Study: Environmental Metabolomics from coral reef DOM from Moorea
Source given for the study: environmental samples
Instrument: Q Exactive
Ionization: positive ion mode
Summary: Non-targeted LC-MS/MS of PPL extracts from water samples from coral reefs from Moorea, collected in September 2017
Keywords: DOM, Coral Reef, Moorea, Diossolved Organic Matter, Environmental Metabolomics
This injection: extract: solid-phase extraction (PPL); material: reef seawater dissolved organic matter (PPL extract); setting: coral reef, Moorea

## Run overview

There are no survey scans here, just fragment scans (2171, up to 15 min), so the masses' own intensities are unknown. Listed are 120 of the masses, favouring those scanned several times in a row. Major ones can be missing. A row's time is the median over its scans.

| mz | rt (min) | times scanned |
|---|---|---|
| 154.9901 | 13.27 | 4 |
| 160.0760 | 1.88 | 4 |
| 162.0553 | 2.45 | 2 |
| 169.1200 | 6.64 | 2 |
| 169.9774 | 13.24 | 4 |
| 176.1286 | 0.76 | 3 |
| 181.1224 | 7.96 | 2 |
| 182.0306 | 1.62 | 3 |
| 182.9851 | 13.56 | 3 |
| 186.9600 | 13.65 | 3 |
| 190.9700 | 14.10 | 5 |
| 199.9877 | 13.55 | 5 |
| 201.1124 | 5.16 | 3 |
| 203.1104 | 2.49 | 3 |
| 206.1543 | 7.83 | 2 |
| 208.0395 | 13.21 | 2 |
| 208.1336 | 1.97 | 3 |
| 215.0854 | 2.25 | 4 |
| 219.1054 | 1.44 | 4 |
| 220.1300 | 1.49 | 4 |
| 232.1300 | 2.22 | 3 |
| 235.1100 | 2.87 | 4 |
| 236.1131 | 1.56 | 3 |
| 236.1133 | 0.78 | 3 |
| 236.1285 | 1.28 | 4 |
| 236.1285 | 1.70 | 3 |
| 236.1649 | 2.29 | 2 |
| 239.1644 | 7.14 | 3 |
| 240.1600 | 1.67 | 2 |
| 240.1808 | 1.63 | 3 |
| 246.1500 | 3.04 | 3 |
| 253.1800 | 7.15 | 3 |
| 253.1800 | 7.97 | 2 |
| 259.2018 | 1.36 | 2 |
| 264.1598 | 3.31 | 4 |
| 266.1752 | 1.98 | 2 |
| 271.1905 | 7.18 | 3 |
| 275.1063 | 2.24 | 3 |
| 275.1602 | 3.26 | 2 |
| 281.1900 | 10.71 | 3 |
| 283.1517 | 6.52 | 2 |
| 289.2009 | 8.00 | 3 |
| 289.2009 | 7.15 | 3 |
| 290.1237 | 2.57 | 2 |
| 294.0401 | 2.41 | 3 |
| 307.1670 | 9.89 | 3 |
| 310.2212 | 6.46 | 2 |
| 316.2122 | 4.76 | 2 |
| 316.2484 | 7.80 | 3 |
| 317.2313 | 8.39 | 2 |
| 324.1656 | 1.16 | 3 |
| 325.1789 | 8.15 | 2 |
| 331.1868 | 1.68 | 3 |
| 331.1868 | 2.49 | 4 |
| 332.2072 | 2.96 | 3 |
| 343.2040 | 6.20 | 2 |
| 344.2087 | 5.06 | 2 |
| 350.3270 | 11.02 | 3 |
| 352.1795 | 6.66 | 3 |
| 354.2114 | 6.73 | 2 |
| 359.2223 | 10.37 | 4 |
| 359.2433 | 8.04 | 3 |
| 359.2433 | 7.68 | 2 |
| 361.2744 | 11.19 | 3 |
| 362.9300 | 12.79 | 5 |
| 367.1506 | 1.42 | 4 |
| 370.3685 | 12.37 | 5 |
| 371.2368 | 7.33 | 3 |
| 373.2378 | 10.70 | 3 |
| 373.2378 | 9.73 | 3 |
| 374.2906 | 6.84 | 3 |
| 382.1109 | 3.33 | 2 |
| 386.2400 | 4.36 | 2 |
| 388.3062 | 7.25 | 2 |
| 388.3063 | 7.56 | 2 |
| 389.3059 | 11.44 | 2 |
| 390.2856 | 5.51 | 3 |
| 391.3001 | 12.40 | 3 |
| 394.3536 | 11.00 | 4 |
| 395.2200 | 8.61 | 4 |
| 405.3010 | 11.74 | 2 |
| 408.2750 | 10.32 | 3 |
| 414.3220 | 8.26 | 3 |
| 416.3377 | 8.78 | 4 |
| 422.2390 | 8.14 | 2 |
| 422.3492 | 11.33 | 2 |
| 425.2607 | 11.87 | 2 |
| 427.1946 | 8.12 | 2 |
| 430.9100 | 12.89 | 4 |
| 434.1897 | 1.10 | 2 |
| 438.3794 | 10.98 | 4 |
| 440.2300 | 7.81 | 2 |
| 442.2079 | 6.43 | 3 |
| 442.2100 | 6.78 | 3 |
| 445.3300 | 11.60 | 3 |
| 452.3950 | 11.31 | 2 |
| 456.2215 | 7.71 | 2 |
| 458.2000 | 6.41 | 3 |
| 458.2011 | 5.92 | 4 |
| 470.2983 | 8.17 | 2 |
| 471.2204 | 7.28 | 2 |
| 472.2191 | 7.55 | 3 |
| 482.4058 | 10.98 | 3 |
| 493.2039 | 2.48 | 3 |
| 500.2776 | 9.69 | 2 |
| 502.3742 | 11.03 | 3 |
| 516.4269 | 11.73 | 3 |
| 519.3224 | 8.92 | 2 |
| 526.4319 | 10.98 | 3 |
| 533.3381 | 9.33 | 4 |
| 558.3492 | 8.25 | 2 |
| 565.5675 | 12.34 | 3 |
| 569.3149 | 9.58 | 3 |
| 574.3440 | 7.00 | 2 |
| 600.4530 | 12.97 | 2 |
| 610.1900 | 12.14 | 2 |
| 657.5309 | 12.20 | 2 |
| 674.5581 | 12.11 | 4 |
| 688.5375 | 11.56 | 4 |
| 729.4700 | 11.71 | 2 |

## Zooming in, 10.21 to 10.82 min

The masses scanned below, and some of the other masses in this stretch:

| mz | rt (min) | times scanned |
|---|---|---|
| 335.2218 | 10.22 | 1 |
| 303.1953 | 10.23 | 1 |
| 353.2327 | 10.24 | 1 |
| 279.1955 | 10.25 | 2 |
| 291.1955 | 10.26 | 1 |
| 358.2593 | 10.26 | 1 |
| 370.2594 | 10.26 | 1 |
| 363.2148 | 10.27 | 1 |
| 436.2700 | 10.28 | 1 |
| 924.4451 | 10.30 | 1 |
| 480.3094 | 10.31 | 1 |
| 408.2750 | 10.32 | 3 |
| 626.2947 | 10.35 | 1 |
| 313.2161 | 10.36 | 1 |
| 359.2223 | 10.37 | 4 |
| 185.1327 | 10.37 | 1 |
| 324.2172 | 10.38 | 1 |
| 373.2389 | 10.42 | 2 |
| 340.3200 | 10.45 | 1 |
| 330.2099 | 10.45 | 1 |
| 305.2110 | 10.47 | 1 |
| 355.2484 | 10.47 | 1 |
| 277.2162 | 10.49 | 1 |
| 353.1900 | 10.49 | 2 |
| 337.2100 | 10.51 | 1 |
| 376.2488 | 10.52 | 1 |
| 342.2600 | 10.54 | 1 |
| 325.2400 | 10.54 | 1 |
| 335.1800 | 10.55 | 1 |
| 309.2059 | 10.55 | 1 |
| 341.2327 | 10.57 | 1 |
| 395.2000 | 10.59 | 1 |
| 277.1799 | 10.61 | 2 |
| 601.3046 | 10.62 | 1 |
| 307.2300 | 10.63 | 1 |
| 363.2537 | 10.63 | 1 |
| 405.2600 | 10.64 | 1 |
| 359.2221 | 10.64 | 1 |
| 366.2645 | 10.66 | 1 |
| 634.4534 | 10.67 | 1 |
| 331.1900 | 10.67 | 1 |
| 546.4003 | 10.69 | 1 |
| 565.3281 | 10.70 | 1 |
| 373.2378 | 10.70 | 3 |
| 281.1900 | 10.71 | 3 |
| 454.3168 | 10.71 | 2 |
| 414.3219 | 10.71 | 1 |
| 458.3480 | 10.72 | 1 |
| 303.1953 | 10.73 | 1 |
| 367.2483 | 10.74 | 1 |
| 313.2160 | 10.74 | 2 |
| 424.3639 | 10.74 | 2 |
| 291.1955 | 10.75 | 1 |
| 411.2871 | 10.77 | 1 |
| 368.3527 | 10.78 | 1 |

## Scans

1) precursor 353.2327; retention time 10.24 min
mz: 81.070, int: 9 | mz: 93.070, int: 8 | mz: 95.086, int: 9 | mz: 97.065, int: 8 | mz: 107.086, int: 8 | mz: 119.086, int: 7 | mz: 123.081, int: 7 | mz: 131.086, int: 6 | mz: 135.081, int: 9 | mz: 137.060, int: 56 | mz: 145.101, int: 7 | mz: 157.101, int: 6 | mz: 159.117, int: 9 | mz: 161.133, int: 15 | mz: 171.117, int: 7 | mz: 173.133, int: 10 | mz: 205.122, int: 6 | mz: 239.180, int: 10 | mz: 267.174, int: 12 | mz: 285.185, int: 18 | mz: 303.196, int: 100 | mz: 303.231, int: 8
C20H33O5+; most likely C20H32O5 as [M+H]+. No structure assigned. (p = 0.95).
Peak formulas, by exact mass: 303.196 C19H27O3+ | 285.185 C19H25O2+ | 267.174 C19H23O+ | 239.180 C18H23+ | 205.122 C13H17O2+ | 173.133 C13H17+ | 171.117 C13H15+ | 161.133 C12H17+ | 159.117 C12H15+ | 157.101 C12H13+ | 145.101 C11H13+ | 137.060 C8H9O2+ | 135.081 C9H11O+ | 131.086 C10H11+ | 123.081 C8H11O+ | 119.086 C9H11+ | 107.086 C8H11+ | 97.065 C6H9O+ | 95.086 C7H11+ | 93.070 C7H9+ | 81.070 C6H9+

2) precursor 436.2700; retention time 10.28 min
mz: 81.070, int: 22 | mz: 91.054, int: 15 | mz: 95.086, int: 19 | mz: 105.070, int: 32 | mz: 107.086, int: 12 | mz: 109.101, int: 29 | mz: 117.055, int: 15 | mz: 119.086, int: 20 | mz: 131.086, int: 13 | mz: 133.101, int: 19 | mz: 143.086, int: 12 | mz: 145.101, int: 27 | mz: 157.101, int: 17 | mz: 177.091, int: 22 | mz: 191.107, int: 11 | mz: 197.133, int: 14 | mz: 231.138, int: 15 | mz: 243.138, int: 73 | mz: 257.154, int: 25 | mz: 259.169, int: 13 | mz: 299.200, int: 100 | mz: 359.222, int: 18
C24H38NO6+; most likely C24H34O6 as [M+NH4]+. No structure assigned. (p = 1.00).
Peak formulas, by exact mass: 359.222 C22H31O4+ (C2H7NO2 lost) | 299.200 C20H27O2+ | 259.169 C17H23O2+ | 257.154 C17H21O2+ | 243.138 C16H19O2+ | 231.138 C15H19O2+ | 197.133 C15H17+ | 191.107 C12H15O2+ | 177.091 C11H13O2+ | 157.101 C12H13+ | 145.101 C11H13+ | 143.086 C11H11+ | 133.101 C10H13+ | 131.086 C10H11+ | 119.086 C9H11+ | 117.055 C5H9O3+ | 109.101 C8H13+ | 107.086 C8H11+ | 105.070 C8H9+ | 95.086 C7H11+ | 91.054 C7H7+ | 81.070 C6H9+

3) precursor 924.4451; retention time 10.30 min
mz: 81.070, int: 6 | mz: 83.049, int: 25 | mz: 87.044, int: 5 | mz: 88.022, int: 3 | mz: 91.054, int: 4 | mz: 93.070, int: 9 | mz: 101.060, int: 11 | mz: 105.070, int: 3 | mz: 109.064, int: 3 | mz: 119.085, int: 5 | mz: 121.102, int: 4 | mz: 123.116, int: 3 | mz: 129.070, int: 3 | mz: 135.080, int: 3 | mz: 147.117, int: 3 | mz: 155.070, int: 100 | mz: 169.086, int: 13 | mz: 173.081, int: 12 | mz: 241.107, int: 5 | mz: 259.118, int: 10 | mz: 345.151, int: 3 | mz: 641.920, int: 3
Best ion formula, uncertain: C42H70NO21+. (p = 0.68).
Peak formulas, by exact mass: 259.118 C12H19O6+ | 241.107 C12H17O5+ | 173.081 C8H13O4+ | 169.086 C9H13O3+ | 155.070 C8H11O3+ | 119.085 C9H11+ | 101.060 C5H9O2+ | 93.070 C7H9+ | 91.054 C7H7+ | 87.044 C4H7O2+ | 83.049 C5H7O+ | 81.070 C6H9+

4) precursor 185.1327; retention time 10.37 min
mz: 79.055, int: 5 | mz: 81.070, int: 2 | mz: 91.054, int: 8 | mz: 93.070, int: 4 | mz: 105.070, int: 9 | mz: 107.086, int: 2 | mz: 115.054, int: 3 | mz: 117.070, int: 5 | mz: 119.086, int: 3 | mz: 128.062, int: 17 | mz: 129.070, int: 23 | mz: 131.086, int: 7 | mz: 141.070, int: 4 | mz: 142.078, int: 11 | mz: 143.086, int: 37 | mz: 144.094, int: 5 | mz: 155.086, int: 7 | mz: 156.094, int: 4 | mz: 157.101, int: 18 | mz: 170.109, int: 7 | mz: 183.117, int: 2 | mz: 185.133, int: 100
Ion formula C14H17+; adduct and structure open. (p = 1.00).
Peak formulas, by exact mass: 185.133 C14H17+ (precursor) | 170.109 C13H14+• | 157.101 C12H13+ (C2H4 lost) | 156.094 C12H12+• | 155.086 C12H11+ (C2H6 lost) | 144.094 C11H12+• | 143.086 C11H11+ (C3H6 lost) | 142.078 C11H10+• | 141.070 C11H9+ (C3H8 lost) | 131.086 C10H11+ (C4H6 lost) | 129.070 C10H9+ (C4H8 lost) | 128.062 C10H8+• | 119.086 C9H11+ (C5H6 lost) | 117.070 C9H9+ (C5H8 lost) | 115.054 C9H7+ (C5H10 lost) | 107.086 C8H11+ (C6H6 lost) | 105.070 C8H9+ (C6H8 lost) | 93.070 C7H9+ (C7H8 lost) | 91.054 C7H7+ (C7H10 lost) | 81.070 C6H9+ | 79.055 C6H7+

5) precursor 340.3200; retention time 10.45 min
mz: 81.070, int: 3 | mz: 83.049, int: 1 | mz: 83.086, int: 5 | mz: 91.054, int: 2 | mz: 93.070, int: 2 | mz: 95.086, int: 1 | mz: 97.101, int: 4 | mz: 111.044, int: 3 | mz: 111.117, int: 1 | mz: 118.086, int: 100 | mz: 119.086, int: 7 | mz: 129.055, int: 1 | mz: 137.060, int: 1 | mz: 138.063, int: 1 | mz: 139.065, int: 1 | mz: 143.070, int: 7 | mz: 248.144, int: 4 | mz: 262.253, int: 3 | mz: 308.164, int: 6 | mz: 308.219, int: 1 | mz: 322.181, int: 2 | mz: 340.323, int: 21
Ion formula C21H42NO2+; adduct and structure open. (p = 0.93).
Peak formulas, by exact mass: 340.323 C21H42NO2+ (precursor) | 119.086 C9H11+ | 118.086 C5H12NO2+ | 97.101 C7H13+ | 83.086 C6H11+

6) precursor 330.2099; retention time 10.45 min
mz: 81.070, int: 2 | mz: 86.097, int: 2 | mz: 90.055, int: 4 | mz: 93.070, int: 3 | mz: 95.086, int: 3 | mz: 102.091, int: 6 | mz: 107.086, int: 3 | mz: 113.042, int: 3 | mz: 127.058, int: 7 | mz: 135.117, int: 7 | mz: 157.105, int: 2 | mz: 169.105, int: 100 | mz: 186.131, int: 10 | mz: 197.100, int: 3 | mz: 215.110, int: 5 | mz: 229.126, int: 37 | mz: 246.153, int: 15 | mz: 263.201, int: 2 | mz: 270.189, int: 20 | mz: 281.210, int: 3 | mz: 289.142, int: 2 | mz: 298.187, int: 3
C17H32NO3S+; most likely C17H31NO3S as [M+H]+. No structure assigned. (p = 0.91).
Peak formulas, by exact mass: 270.189 C15H28NOS+ (C2H4O2 lost) | 246.153 C12H24NO2S+ (C5H8O lost) | 229.126 C12H21O2S+ | 215.110 C11H19O2S+ | 186.131 C10H20NS+ | 169.105 C10H17S+ | 135.117 C10H15+ | 127.058 C7H11S+ | 102.091 C5H12NO+

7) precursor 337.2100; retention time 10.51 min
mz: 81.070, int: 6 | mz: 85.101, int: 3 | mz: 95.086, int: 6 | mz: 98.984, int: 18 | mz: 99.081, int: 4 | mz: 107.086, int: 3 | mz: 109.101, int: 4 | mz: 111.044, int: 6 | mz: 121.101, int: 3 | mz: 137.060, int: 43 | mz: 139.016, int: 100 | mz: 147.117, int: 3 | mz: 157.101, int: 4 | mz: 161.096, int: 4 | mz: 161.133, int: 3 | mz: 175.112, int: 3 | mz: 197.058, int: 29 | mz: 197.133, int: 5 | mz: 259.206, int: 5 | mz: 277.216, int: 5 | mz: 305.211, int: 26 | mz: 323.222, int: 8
Fragments with one fitting formula: 111.044 C6H7O2+, 95.086 C7H11+, 81.070 C6H9+. Formula: undetermined. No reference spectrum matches.

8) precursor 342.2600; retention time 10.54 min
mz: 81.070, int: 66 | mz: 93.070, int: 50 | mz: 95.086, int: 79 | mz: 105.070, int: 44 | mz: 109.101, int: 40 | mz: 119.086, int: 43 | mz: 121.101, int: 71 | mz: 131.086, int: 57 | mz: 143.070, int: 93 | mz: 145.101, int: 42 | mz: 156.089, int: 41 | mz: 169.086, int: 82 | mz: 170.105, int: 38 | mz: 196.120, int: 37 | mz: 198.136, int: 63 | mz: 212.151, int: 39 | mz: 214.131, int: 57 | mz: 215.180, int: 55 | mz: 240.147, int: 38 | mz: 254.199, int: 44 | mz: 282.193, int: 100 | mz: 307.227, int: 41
Fragments with one fitting formula: 131.086 C10H11+, 121.101 C9H13+, 119.086 C9H11+, 109.101 C8H13+, 105.070 C8H9+, 95.086 C7H11+, 93.070 C7H9+, 81.070 C6H9+. Formula: undetermined. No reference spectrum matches.

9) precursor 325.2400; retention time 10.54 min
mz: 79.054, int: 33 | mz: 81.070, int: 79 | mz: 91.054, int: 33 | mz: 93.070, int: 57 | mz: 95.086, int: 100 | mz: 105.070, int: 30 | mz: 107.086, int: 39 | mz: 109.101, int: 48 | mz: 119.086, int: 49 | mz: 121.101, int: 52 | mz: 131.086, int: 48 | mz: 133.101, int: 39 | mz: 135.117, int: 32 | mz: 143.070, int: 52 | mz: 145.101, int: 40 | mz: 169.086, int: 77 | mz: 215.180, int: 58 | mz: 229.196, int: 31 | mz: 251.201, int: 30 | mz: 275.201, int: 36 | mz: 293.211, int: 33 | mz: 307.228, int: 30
Neutral losses: H2O to 307.228. Fragments with one fitting formula: 135.117 C10H15+, 133.101 C10H13+, 121.101 C9H13+, 119.086 C9H11+, 109.101 C8H13+, 107.086 C8H11+, 105.070 C8H9+, 95.086 C7H11+, 93.070 C7H9+, 91.054 C7H7+, 81.070 C6H9+, 79.054 C6H7+. Often a marker: 91.054 (benzyl or tropylium); isomers are possible. Formula: undetermined. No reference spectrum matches.

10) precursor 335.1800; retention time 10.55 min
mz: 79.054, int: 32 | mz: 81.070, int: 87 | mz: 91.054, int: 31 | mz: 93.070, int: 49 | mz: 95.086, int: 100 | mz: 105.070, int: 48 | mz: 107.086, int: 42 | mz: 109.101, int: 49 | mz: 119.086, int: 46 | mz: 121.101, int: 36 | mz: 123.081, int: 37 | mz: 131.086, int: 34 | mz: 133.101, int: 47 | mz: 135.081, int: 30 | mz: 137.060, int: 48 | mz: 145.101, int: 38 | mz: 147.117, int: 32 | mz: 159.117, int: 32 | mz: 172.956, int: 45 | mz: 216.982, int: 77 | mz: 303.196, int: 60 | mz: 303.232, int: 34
Fragments with one fitting formula: 159.117 C12H15+, 147.117 C11H15+, 145.101 C11H13+, 135.081 C9H11O+, 133.101 C10H13+, 131.086 C10H11+, 123.081 C8H11O+, 121.101 C9H13+, 119.086 C9H11+, 109.101 C8H13+, 107.086 C8H11+, 105.070 C8H9+, 95.086 C7H11+, 93.070 C7H9+, 91.054 C7H7+, 81.070 C6H9+, 79.054 C6H7+. Often a marker: 91.054 (benzyl or tropylium); isomers are possible. Formula: undetermined. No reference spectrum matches.

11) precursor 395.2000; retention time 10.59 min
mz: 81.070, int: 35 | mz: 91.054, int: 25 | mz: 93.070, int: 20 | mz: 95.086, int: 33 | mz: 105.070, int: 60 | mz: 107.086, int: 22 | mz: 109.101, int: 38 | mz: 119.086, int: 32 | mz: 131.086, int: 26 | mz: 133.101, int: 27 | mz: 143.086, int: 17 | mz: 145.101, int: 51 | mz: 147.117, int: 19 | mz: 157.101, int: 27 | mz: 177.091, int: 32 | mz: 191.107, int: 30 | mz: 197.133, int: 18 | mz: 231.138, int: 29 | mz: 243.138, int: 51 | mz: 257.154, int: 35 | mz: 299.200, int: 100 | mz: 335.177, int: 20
Fragments with one fitting formula: 157.101 C12H13+, 147.117 C11H15+, 145.101 C11H13+, 143.086 C11H11+, 133.101 C10H13+, 131.086 C10H11+, 119.086 C9H11+, 109.101 C8H13+, 107.086 C8H11+, 105.070 C8H9+, 95.086 C7H11+, 93.070 C7H9+, 91.054 C7H7+, 81.070 C6H9+. Often a marker: 91.054 (benzyl or tropylium); isomers are possible. Tentative formulas, best first: C20H31N2O4S+ 0.32. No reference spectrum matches.

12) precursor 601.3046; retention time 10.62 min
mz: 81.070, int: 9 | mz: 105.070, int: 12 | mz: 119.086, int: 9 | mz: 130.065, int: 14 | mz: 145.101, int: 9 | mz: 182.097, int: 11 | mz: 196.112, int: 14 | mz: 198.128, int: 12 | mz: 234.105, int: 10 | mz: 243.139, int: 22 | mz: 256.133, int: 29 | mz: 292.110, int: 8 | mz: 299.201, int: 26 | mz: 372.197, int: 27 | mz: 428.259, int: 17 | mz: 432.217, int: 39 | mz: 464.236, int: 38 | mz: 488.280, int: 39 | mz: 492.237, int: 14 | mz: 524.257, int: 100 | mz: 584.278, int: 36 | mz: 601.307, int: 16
Neutral losses: NH3 to 584.278. Fragments with one fitting formula: 145.101 C11H13+, 130.065 C9H8N+, 119.086 C9H11+, 105.070 C8H9+, 81.070 C6H9+. Tentative formulas, best first: C31H45N4O6S+ 0.09. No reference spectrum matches.

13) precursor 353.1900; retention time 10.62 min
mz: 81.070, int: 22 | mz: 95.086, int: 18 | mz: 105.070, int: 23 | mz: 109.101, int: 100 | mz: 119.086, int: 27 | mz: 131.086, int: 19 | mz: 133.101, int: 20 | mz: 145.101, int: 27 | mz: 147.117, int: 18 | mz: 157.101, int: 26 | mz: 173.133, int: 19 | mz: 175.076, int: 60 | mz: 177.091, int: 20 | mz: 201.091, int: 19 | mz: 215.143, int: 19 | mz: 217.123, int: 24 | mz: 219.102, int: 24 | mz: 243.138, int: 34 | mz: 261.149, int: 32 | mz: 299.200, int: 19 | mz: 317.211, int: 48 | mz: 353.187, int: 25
Fragments with one fitting formula: 173.133 C13H17+, 157.101 C12H13+, 147.117 C11H15+, 145.101 C11H13+, 133.101 C10H13+, 131.086 C10H11+, 119.086 C9H11+, 109.101 C8H13+, 105.070 C8H9+, 95.086 C7H11+, 81.070 C6H9+. Formula: undetermined. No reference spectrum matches.

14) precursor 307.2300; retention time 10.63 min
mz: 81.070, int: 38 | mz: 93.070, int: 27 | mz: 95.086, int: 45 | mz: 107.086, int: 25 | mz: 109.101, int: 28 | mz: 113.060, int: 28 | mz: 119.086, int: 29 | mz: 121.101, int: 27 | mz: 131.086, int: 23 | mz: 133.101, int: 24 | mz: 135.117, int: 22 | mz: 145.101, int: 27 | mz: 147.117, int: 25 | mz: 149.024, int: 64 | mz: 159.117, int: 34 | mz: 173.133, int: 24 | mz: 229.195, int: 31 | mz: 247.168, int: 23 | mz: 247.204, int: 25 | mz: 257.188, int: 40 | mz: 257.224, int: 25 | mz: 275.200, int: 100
Fragments with one fitting formula: 107.086 C8H11+, 95.086 C7H11+, 93.070 C7H9+, 81.070 C6H9+. Formula: undetermined. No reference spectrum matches.

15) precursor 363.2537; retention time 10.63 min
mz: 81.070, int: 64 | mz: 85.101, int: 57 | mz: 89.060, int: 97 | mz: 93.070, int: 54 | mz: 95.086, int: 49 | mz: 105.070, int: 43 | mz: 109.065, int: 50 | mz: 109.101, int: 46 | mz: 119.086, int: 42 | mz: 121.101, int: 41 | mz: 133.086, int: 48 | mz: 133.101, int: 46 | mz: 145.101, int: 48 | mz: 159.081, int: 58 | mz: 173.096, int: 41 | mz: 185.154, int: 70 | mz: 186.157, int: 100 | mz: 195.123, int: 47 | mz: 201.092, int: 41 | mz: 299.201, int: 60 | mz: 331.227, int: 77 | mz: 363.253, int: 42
C22H35O4+; most likely C22H34O4 as [M+H]+. No structure assigned. (p = 0.73).
Candidates for C22H34O4 [M+H]+, with the chance of each: dimethyl icosa-4,16-diynedioate, COC(=O)CCC#CCCCCCCCCCCC#CCCC(=O)OC (7%) | COC(=O)CCCC=CC(C=CCCCC(=O)OC)=CC1CCCCC1 (4%) | not listed (89%)
Peak formulas, by exact mass: 363.253 C22H35O4+ (precursor) | 331.227 C21H31O3+ (CH4O lost) | 299.201 C20H27O2+ | 185.154 C11H21O2+ | 173.096 C12H13O+ | 159.081 C11H11O+ | 145.101 C11H13+ | 133.101 C10H13+ | 121.101 C9H13+ | 119.086 C9H11+ | 109.101 C8H13+ | 109.065 C7H9O+ | 105.070 C8H9+ | 95.086 C7H11+ | 93.070 C7H9+ | 85.101 C6H13+ | 81.070 C6H9+

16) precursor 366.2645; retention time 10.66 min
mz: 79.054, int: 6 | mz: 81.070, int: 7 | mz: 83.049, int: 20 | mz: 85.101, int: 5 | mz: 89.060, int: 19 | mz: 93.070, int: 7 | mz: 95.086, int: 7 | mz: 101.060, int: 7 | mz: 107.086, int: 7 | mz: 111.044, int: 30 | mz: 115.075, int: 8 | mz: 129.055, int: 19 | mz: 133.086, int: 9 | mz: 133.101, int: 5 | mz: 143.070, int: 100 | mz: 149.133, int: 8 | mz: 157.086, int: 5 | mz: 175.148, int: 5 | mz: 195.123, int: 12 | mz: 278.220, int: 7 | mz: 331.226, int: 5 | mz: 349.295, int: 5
Best ion formula, uncertain: C21H36NO4+. (p = 0.76).
Peak formulas, by exact mass: 331.226 C21H31O3+ (H2O + NH3 lost) | 175.148 C13H19+ | 157.086 C8H13O3+ | 149.133 C11H17+ | 143.070 C7H11O3+ | 133.101 C10H13+ | 129.055 C6H9O3+ | 115.075 C6H11O2+ | 111.044 C6H7O2+ | 107.086 C8H11+ | 101.060 C5H9O2+ | 95.086 C7H11+ | 93.070 C7H9+ | 85.101 C6H13+ | 83.049 C5H7O+ | 81.070 C6H9+ | 79.054 C6H7+

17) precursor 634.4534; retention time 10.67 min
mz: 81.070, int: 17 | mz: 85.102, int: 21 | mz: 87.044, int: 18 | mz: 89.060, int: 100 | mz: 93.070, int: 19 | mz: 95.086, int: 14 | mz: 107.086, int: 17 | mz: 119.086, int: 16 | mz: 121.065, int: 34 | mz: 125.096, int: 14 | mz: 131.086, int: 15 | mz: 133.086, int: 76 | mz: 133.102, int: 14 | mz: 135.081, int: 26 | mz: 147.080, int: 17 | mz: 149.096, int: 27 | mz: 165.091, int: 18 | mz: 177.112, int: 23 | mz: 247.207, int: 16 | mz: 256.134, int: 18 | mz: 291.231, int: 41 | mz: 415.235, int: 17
C33H64NO10+; most likely C33H60O10 as [M+NH4]+. No structure assigned. A better scan would help confirm this. (p = 0.84).
Peak formulas, by exact mass: 291.231 C19H31O2+ | 256.134 C16H18NO2+ | 247.207 C17H27O+ | 177.112 C8H17O4+ | 165.091 C10H13O2+ | 149.096 C10H13O+ | 147.080 C10H11O+ | 135.081 C9H11O+ | 133.102 C10H13+ | 133.086 C6H13O3+ | 131.086 C10H11+ | 125.096 C8H13O+ | 121.065 C8H9O+ | 119.086 C9H11+ | 107.086 C8H11+ | 95.086 C7H11+ | 93.070 C7H9+ | 89.060 C4H9O2+ | 87.044 C4H7O2+ | 85.102 C6H13+ | 81.070 C6H9+

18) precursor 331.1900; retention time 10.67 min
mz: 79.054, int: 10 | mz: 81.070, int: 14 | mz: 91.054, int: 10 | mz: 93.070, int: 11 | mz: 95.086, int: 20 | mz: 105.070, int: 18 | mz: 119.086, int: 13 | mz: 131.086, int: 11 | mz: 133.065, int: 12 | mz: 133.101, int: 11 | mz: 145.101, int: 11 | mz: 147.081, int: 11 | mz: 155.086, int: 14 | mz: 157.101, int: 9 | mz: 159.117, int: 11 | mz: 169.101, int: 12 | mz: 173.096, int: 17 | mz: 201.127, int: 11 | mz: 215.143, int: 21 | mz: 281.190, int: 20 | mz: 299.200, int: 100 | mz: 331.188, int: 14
Best ion formula, uncertain: C18H28NaO4+. This ion alone may not settle the call. (p = 0.86).
Peak formulas, by exact mass: 331.188 C18H28NaO4+ (precursor) | 215.143 C15H19O+ | 201.127 C14H17O+ | 173.096 C12H13O+ | 169.101 C13H13+ | 159.117 C12H15+ | 157.101 C12H13+ | 155.086 C12H11+ | 147.081 C10H11O+ | 145.101 C11H13+ | 133.101 C10H13+ | 133.065 C9H9O+ | 131.086 C10H11+ | 119.086 C9H11+ | 105.070 C8H9+ | 95.086 C7H11+ | 93.070 C7H9+ | 91.054 C7H7+ | 81.070 C6H9+ | 79.054 C6H7+

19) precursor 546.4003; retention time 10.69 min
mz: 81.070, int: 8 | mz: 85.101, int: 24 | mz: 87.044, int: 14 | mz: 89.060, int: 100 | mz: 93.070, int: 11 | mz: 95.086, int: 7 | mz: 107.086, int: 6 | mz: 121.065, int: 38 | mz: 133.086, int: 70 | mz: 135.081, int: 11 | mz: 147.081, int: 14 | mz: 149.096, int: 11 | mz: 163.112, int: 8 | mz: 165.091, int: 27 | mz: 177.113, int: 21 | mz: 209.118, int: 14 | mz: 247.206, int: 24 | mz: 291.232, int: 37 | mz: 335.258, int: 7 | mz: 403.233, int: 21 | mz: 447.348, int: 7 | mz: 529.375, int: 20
Tentatively CCCCCCCCCc1ccc(OCCOCCOCCOCCOCCOCCOCCO)cc1 or a related isomer (C29H52O8, [M+NH4]+). (p = 0.52). Class: Benzene and substituted derivatives.
Candidates for C29H52O8 [M+NH4]+, with the chance of each: CCCCCCCCCc1ccc(OCCOCCOCCOCCOCCOCCOCCO)cc1 (22%) | CCCCCCC(C)(C)c1ccc(OCCOCCOCCOCCOCCOCCOCCO)cc1 (18%) | not listed (60%)
Peak formulas, by exact mass: 529.375 C29H53O8+ (NH3 lost) | 447.348 C28H47O4+ | 403.233 C20H35O8+ | 291.232 C19H31O2+ | 247.206 C17H27O+ | 209.118 C12H17O3+ | 165.091 C10H13O2+ | 163.112 C11H15O+ | 149.096 C10H13O+ | 147.081 C10H11O+ | 135.081 C9H11O+ | 121.065 C8H9O+ | 107.086 C8H11+ | 95.086 C7H11+ | 93.070 C7H9+ | 87.044 C4H7O2+ | 85.101 C6H13+ | 81.070 C6H9+

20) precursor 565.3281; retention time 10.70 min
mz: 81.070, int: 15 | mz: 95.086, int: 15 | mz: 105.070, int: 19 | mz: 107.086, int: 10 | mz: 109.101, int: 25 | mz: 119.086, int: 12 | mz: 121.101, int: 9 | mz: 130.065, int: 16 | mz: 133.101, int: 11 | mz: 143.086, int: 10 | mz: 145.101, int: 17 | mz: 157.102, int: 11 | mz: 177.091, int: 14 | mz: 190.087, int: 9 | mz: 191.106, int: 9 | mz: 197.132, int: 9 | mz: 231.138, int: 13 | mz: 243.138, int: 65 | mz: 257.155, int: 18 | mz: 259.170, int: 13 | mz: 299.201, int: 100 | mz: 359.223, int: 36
Tentative formulas, best first: C33H45N2O6+ 0.54; C31H50O7P+ 0.11. Under C33H45N2O6+: peaks explained: 359.223 C22H31O4+, 299.201 C20H27O2+, 259.170 C17H23O2+, 257.155 C17H21O2+, 243.138 C16H19O2+, 231.138 C15H19O2+, 197.132 C15H17+, 191.106 C12H15O2+, 190.087 C11H12NO2+, 177.091 C11H13O2+, 157.102 C12H13+, 145.101 C11H13+, 143.086 C11H11+, 133.101 C10H13+, 130.065 C9H8N+, 121.101 C9H13+, 119.086 C9H11+, 109.101 C8H13+, 107.086 C8H11+, 105.070 C8H9+, 95.086 C7H11+, 81.070 C6H9+. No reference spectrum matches.

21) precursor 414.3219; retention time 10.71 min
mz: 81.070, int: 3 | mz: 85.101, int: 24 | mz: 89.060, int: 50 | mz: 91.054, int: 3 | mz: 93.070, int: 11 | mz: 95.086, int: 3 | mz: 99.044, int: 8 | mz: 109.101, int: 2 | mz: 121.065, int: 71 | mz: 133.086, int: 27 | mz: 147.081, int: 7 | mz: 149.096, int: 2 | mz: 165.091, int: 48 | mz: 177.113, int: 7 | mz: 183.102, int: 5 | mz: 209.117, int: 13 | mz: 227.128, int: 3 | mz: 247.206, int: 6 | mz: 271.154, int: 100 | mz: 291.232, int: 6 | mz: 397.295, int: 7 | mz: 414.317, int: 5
C23H44NO5+; most likely C23H40O5 as [M+NH4]+. No structure assigned. (p = 1.00).
Peak formulas, by exact mass: 397.295 C23H41O5+ (NH3 lost) | 271.154 C14H23O5+ | 209.117 C12H17O3+ | 183.102 C10H15O3+ | 165.091 C10H13O2+ | 147.081 C10H11O+ | 121.065 C8H9O+ | 99.044 C5H7O2+ | 93.070 C7H9+ | 85.101 C6H13+

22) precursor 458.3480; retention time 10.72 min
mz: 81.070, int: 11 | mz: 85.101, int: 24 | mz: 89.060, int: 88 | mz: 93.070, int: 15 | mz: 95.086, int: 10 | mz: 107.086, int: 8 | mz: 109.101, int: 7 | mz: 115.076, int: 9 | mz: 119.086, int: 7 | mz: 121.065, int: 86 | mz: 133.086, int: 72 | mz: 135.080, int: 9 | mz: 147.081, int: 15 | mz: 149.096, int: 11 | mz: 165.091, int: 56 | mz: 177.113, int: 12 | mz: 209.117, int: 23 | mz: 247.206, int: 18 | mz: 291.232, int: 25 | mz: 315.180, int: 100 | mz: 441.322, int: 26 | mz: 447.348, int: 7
C25H48NO6+; most likely C25H44O6 as [M+NH4]+. No structure assigned. (p = 0.98).
Candidates for C25H44O6 [M+NH4]+, with the chance of each: CCCCCCC(C)(C)c1ccc(OCCOCCOCCOCCOCCO)cc1 (28%) | CCCCCCCCCc1ccc(OCCOCCOCCOCCOCCO)cc1 (14%) | not listed (58%)
Peak formulas, by exact mass: 441.322 C25H45O6+ (NH3 lost) | 315.180 C16H27O6+ | 247.206 C17H27O+ | 209.117 C12H17O3+ | 165.091 C10H13O2+ | 149.096 C10H13O+ | 147.081 C10H11O+ | 135.080 C9H11O+ | 121.065 C8H9O+ | 119.086 C9H11+ | 115.076 C6H11O2+ | 109.101 C8H13+ | 107.086 C8H11+ | 95.086 C7H11+ | 93.070 C7H9+ | 85.101 C6H13+ | 81.070 C6H9+

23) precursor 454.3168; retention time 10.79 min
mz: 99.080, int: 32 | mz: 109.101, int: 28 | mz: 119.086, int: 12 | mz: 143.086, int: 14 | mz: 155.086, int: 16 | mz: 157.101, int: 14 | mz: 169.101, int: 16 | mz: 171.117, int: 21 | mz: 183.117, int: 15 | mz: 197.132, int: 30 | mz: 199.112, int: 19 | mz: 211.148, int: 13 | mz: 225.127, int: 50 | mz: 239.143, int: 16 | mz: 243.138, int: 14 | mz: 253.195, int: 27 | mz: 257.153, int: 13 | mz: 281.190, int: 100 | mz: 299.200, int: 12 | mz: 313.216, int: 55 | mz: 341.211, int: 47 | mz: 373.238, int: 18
C25H44NO6+; most likely C25H40O6 as [M+NH4]+. No structure assigned. (p = 0.98).
Candidates for C25H40O6 [M+NH4]+, with the chance of each: COC1CC2(OC)OC(OC)C3C(OC(C)=O)CC(C(C)=CCC=C(C)C)C3C2C1C (12%) | not listed (88%)
Peak formulas, by exact mass: 373.238 C23H33O4+ | 341.211 C22H29O3+ | 243.138 C16H19O2+ | 239.143 C17H19O+ | 225.127 C16H17O+ | 211.148 C16H19+ | 199.112 C14H15O+ | 197.132 C15H17+ | 183.117 C14H15+ | 171.117 C13H15+ | 169.101 C13H13+ | 157.101 C12H13+ | 155.086 C12H11+ | 143.086 C11H11+ | 119.086 C9H11+ | 109.101 C8H13+ | 99.080 C6H11O+

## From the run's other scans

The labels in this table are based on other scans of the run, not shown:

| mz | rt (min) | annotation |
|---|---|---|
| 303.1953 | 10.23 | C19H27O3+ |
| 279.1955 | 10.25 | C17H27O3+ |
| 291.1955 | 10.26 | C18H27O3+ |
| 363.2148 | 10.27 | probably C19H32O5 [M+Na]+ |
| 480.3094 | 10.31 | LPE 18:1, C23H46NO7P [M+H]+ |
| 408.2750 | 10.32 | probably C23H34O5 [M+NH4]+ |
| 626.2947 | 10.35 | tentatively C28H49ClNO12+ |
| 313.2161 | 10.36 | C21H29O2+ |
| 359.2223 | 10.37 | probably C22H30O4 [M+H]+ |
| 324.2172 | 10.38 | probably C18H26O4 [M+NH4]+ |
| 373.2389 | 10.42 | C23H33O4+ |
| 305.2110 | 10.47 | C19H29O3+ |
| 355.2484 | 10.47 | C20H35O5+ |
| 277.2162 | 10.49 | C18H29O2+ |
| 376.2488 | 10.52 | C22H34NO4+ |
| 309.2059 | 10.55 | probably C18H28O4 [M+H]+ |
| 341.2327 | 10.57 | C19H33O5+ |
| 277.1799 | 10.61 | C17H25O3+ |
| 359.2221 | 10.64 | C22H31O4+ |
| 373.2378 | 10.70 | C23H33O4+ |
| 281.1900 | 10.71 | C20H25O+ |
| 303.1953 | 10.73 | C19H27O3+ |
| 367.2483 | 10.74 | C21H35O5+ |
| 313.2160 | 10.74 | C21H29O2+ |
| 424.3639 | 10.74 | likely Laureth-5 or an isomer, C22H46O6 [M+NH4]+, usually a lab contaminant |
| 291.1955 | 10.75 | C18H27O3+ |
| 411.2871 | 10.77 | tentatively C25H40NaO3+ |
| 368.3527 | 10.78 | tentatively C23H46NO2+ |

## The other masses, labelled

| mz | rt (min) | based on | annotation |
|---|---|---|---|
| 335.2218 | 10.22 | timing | probably [M+H-H2O]+ of the molecule that gives 353.2327 (C20H32O5) |
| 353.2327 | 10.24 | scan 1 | probably C20H32O5 [M+H]+ |
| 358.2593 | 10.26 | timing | probably [M+NH4]+ of the molecule that gives 363.2148 (C19H32O5) |
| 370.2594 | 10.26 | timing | probably [M+NH4]+ of the molecule that gives 353.2327 (C20H32O5) |
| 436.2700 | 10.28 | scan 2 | probably C24H34O6 [M+NH4]+ |
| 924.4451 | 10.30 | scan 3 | tentatively C42H70NO21+ |
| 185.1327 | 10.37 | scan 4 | C14H17+ |
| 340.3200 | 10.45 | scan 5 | C21H42NO2+ |
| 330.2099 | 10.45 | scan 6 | probably C17H31NO3S [M+H]+ |
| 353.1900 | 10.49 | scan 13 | unassigned |
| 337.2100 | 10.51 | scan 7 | unassigned |
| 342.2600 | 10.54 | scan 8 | unassigned |
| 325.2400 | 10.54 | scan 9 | unassigned |
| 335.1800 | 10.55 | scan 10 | unassigned |
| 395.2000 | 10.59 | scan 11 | unassigned |
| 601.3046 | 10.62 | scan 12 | unassigned |
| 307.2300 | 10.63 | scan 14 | unassigned |
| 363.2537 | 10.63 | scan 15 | probably C22H34O4 [M+H]+ |
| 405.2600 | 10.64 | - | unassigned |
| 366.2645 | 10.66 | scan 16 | tentatively C21H36NO4+ |
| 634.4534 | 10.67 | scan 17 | probably C33H60O10 [M+NH4]+ |
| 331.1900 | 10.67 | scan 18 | tentatively C18H28NaO4+ |
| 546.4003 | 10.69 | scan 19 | tentatively CCCCCCCCCc1ccc(OCCOCCOCCOCCOCCOCCOCCO)cc1 or an isomer, C29H52O8 [M+NH4]+, usually a lab contaminant |
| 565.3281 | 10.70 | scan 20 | unassigned |
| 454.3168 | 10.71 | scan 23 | probably C25H40O6 [M+NH4]+ |
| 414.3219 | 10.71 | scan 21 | probably C23H40O5 [M+NH4]+ |
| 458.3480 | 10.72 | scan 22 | probably C25H44O6 [M+NH4]+ |

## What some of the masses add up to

- At 10.24 min, 3 masses probably come from one molecule, C20H32O5: 353.2327 [M+H]+, 370.2594 [M+NH4]+ and 335.2218 [M+H-H2O]+.
- At 10.27 min, 2 masses probably come from one molecule, C19H32O5: 363.2148 [M+Na]+ and 358.2593 [M+NH4]+.